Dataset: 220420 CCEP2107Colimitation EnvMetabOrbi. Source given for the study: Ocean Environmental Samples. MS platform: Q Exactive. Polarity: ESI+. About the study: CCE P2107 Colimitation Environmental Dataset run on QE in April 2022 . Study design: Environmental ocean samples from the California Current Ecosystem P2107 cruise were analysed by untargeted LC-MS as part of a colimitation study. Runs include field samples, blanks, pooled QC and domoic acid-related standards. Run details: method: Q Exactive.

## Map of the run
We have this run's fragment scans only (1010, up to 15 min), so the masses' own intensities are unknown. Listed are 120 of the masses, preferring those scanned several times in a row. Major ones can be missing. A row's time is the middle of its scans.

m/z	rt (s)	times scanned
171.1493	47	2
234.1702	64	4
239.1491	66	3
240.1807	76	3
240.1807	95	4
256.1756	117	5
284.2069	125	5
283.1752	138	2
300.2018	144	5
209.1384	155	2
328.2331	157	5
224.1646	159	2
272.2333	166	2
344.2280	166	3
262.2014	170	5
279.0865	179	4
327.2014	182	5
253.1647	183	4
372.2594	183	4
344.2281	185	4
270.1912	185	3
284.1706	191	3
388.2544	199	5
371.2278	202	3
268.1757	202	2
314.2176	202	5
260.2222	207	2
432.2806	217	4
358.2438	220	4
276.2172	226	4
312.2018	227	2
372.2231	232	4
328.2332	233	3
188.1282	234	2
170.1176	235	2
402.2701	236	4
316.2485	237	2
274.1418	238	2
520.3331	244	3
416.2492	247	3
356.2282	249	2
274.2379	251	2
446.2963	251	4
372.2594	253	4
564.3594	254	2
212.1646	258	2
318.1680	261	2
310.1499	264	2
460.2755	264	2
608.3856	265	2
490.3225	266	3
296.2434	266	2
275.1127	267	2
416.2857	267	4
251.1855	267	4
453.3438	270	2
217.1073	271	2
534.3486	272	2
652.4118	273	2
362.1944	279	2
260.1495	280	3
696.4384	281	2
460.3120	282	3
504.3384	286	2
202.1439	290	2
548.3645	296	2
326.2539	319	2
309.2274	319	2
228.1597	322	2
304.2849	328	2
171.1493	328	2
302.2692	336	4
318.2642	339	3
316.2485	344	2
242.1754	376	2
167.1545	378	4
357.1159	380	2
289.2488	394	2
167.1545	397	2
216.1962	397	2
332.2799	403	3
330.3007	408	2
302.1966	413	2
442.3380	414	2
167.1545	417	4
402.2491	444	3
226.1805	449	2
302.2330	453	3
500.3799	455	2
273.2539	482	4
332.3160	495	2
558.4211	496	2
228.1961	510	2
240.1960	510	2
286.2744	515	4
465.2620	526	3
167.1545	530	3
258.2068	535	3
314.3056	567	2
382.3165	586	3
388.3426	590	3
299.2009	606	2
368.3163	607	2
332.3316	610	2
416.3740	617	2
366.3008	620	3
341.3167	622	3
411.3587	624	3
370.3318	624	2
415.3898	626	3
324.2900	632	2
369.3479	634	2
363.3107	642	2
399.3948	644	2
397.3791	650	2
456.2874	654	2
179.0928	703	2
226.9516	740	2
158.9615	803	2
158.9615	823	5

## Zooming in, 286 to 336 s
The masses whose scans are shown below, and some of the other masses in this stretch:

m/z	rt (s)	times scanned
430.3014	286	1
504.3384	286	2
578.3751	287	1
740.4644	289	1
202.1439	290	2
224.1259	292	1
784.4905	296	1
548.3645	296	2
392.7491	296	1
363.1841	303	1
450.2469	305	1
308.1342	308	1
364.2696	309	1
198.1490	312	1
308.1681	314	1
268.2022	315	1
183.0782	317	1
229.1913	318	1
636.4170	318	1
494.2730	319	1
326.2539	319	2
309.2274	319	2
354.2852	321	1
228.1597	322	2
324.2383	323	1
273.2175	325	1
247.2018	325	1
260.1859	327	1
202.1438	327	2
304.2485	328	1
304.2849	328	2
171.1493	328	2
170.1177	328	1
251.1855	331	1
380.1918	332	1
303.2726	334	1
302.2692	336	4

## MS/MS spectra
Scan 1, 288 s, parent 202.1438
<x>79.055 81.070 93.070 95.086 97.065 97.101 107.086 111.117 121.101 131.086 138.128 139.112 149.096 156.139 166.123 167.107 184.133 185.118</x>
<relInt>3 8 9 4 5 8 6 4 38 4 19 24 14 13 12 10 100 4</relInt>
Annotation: [M+H]+ of C10H19NO3; best candidate, uncertain: 10-amino-10-oxodecanoic acid, NC(=O)CCCCCCCCC(=O)O. Confidence 0.62. Likely class: Fatty Acyls.
Peak assignments: 81.070 = C6H9+; 93.070 = C7H9+; 97.065 = C6H9O+; 97.101 = C7H13+; 107.086 = C8H11+; 121.101 = C9H13+; 138.128 = C9H16N+; 139.112 = C9H15O+; 149.096 = C10H13O+; 156.139 = C9H18NO+; 166.123 = C10H16NO+; 167.107 = C10H15O2+; 184.133 = C10H18NO2+; 185.118 = C10H17O3+
Ranked candidates for C10H19NO3 [M+H]+: 10-amino-10-oxodecanoic acid, NC(=O)CCCCCCCCC(=O)O (0.62); 8-amino-3,6-dimethyl-8-oxooctanoic acid, CC(CCC(C)CC(=O)O)CC(N)=O (0.08); something else (0.30)

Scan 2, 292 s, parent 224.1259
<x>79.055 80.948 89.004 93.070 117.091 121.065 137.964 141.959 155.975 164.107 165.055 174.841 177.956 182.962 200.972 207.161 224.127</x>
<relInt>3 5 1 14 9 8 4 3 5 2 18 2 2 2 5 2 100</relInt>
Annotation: Appears at about the same time as scan 1, and together they fit one molecule, C10H19NO3, as [M+H]+ there and [M+Na]+ here. So this ion is probably C10H19NNaO3+.

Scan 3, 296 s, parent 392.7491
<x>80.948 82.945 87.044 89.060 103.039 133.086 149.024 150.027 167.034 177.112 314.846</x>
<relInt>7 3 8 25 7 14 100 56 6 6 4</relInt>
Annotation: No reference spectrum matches. No confident formula. Low-mass fragments fit 133.086 C6H13O3+, 103.039 C4H7O3+, 89.060 C4H9O2+, 87.044 C4H7O2+. Possible markers: 89.060 (polyethylene glycol unit).

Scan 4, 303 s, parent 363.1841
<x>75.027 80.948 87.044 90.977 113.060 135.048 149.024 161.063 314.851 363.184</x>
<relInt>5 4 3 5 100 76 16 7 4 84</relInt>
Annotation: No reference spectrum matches. Ranked ion formulas (unconfirmed): C17H31O6S+ 0.21. Low-mass fragments fit 113.060 C6H9O2+.

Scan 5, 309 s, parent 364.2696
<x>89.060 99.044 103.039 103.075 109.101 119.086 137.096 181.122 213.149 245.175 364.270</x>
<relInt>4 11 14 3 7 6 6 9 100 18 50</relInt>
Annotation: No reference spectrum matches. Ranked ion formulas (unconfirmed): C18H38NO6+ 0.34. Low-mass fragments fit 137.096 C9H13O+, 119.086 C9H11+, 109.101 C8H13+, 103.039 C4H7O3+, 99.044 C5H7O2+.

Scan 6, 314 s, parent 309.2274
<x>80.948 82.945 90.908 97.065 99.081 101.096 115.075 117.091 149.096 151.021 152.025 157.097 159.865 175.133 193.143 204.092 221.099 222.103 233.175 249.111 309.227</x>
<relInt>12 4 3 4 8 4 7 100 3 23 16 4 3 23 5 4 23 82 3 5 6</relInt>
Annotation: C15H33O6+; most likely C15H32O6 as [M+H]+. No structure assigned.

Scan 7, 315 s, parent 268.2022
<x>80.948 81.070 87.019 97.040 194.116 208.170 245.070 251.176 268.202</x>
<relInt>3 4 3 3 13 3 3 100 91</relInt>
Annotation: Tentative composition C14H26N3O2+. Confidence 0.81.
Peak assignments: 251.176 = C14H23N2O2+; 268.202 = C14H26N3O2+ precursor

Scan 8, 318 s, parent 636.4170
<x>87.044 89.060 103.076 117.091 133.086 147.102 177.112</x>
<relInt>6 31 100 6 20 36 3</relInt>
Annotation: C28H62NO14+; most likely C28H58O14 as [M+NH4]+. No structure assigned. Confidence 0.87. Likely class: Organooxygen compounds.
Peak assignments: 87.044 = C4H7O2+; 89.060 = C4H9O2+; 103.076 = C5H11O2+; 117.091 = C6H13O2+; 133.086 = C6H13O3+; 147.102 = C7H15O3+
Ranked candidates for C28H58O14 [M+NH4]+: COCCOCCOCCOCCOCCOCCOCCOCCOCCOCCOCCOCCOCCOC (0.49); something else (0.51)

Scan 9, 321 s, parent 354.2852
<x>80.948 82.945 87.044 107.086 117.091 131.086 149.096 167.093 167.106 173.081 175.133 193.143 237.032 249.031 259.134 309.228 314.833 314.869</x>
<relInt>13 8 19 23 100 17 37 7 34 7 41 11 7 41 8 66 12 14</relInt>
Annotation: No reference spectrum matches. No confident formula. Mass differences fit C2H7N to 309.228. Low-mass fragments fit 167.093 C7H11N4O+, 149.096 C10H13O+, 131.086 C10H11+, 117.091 C6H13O2+, 107.086 C8H11+, 87.044 C4H7O2+.

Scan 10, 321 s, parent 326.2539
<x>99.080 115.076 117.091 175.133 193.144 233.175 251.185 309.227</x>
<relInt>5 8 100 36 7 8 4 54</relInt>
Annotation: Elutes with scan 6, and together they fit one molecule, C15H32O6, as [M+H]+ there and [M+NH4]+ here. [M+NH4]+ of C15H32O6; a weak lead is PPG (5), CC(O)COC(C)COC(C)COC(C)COC(C)CO or something close to it. Confidence 0.57. Likely class: Organooxygen compounds.
Peak assignments: 99.080 = C6H11O+; 115.076 = C6H11O2+; 117.091 = C6H13O2+; 175.133 = C9H19O3+; 193.144 = C9H21O4+; 233.175 = C12H25O4+; 251.185 = C12H27O5+; 309.227 = C15H33O6+
Ranked candidates for C15H32O6 [M+NH4]+: PPG (5), CC(O)COC(C)COC(C)COC(C)COC(C)CO (0.33); OCCCOCCCOCCCOCCCOCCCO (0.22); CC(O)COCC(C)OCC(C)OCC(C)OCC(C)O (in silico) (0.06); CC(O)COC(C)COCC(C)OCC(C)OCC(C)O (0.04); CC(O)COCC(C)OC(C)COCC(C)OC(C)CO (0.03); something else (0.32)

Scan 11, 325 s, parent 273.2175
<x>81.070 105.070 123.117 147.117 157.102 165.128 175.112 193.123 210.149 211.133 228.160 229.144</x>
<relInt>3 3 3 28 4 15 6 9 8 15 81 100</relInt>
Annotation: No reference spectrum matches. No confident formula. Mass differences fit C2H7N to 228.160. Low-mass fragments fit 165.128 C11H17O+.

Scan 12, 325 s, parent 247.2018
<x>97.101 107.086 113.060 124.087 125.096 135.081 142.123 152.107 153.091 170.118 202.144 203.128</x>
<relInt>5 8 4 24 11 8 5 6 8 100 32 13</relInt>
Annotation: Tentative composition C12H27N2O3+. Confidence 0.63.
Peak assignments: 97.101 = C7H13+; 107.086 = C8H11+; 125.096 = C8H13O+; 135.081 = C9H11O+; 142.123 = C8H16NO+; 152.107 = C9H14NO+; 170.118 = C9H16NO2+; 202.144 = C10H20NO3+

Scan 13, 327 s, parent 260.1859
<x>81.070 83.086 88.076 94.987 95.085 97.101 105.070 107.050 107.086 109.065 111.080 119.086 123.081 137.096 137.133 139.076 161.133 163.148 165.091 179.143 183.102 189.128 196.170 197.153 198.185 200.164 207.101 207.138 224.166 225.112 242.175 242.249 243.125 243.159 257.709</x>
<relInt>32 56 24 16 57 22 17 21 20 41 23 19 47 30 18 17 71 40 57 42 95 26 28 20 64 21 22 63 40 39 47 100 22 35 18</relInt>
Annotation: Composition C13H26NO4+; not identified further. Confidence 1.00.
Peak assignments: 81.070 = C6H9+; 83.086 = C6H11+; 95.085 = C7H11+; 97.101 = C7H13+; 105.070 = C8H9+; 107.050 = C7H7O+; 107.086 = C8H11+; 109.065 = C7H9O+; 111.080 = C7H11O+; 119.086 = C9H11+; 123.081 = C8H11O+; 137.096 = C9H13O+; 137.133 = C10H17+; 139.076 = C8H11O2+; 161.133 = C12H17+; 163.148 = C12H19+; 165.091 = C10H13O2+; 179.143 = C12H19O+; 183.102 = C10H15O3+; 189.128 = C13H17O+; 196.170 = C12H22NO+; 197.153 = C12H21O2+; 198.185 = C12H24NO+; 200.164 = C11H22NO2+; 207.138 = C13H19O2+; 224.166 = C13H22NO2+; 242.175 = C13H24NO3+; 243.159 = C13H23O4+

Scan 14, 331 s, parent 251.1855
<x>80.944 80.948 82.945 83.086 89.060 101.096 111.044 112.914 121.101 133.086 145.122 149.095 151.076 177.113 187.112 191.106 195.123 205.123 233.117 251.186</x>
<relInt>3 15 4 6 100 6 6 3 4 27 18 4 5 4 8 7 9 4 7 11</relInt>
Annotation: [M+H]+ of C12H26O5; best candidate, uncertain: Tetraethyleneglycol monobutyl ether, CCCCOCCOCCOCCOCCO. Confidence 0.68. Likely class: Organooxygen compounds.
Peak assignments: 83.086 = C6H11+; 89.060 = C4H9O2+; 101.096 = C6H13O+; 111.044 = C6H7O2+; 133.086 = C6H13O3+; 145.122 = C8H17O2+; 177.113 = C8H17O4+; 195.123 = C8H19O5+; 251.186 = C12H27O5+ precursor
Ranked candidates for C12H26O5 [M+H]+: Tetraethyleneglycol monobutyl ether, CCCCOCCOCCOCCOCCO (0.68); something else (0.32)

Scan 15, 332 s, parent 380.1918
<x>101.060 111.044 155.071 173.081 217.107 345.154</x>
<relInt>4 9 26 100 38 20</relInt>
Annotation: [M+NH4]+ of C16H26O9, probably O=C(O)CCCCC(=O)OCCOCCOC(=O)CCCCC(=O)O. Confidence 0.79. Likely class: Carboxylic acids and derivatives.
Peak assignments: 111.044 = C6H7O2+; 155.071 = C8H11O3+; 173.081 = C8H13O4+; 217.107 = C10H17O5+; 345.154 = C16H25O8+
Ranked candidates for C16H26O9 [M+NH4]+: O=C(O)CCCCC(=O)OCCOCCOC(=O)CCCCC(=O)O (0.79); something else (0.21)

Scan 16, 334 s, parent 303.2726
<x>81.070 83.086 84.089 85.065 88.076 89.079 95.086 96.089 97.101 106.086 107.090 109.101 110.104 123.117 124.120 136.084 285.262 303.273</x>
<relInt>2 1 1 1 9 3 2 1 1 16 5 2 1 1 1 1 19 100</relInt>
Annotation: Composition C17H36NO3+; not identified further. The selected precursor is its M+1 isotope peak.

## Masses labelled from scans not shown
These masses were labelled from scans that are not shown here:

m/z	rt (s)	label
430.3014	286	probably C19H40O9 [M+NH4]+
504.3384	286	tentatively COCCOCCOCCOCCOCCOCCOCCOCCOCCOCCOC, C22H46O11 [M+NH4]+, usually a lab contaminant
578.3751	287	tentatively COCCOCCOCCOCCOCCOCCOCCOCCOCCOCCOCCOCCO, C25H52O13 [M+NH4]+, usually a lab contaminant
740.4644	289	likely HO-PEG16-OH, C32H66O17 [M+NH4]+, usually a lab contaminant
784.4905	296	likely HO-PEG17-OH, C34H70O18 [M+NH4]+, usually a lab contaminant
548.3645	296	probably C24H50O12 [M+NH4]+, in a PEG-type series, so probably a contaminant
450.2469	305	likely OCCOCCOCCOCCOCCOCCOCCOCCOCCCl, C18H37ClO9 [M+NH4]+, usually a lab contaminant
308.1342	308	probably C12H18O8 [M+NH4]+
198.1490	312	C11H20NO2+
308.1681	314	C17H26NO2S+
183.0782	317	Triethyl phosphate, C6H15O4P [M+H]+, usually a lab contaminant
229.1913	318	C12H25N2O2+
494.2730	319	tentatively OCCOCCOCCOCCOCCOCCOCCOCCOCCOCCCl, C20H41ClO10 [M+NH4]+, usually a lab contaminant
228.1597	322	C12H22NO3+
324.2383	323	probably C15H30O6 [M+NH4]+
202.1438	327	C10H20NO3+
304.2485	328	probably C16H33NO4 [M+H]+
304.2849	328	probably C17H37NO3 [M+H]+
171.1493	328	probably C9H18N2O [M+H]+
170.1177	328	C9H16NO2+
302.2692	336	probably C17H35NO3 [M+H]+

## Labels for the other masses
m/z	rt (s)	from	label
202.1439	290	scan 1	tentatively 10-amino-10-oxodecanoic acid, C10H19NO3 [M+H]+
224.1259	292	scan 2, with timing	probably [M+Na]+ of the molecule that gives 202.1439 (tentatively 10-amino-10-oxodecanoic acid)
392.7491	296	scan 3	unassigned
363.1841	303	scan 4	unassigned
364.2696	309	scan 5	unassigned
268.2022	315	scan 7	tentatively C14H26N3O2+
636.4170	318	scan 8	probably C28H58O14 [M+NH4]+, in a PEG-type series, so probably a contaminant
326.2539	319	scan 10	tentatively PPG (5) or an isomer, C15H32O6 [M+NH4]+, usually a lab contaminant
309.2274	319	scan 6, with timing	probably [M+H]+ of the molecule that gives 326.2539 (tentatively PPG (5) or an isomer), usually a lab contaminant
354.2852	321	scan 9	unassigned
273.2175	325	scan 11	unassigned
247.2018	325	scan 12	tentatively C12H27N2O3+
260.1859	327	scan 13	C13H26NO4+
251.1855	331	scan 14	tentatively Tetraethyleneglycol monobutyl ether, C12H26O5 [M+H]+, usually a lab contaminant
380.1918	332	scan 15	likely O=C(O)CCCCC(=O)OCCOCCOC(=O)CCCCC(=O)O, C16H26O9 [M+NH4]+, usually a lab contaminant
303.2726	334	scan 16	perhaps an isotope peak of C17H36NO3+

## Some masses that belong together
- At 290 s, 2 masses probably come from one molecule, tentatively 10-amino-10-oxodecanoic acid (C10H19NO3): 202.1439 [M+H]+ and 224.1259 [M+Na]+.
- At 319 s, 2 masses probably come from one molecule, tentatively PPG (5) or an isomer (C15H32O6), usually a lab contaminant: 326.2539 [M+NH4]+ and 309.2274 [M+H]+.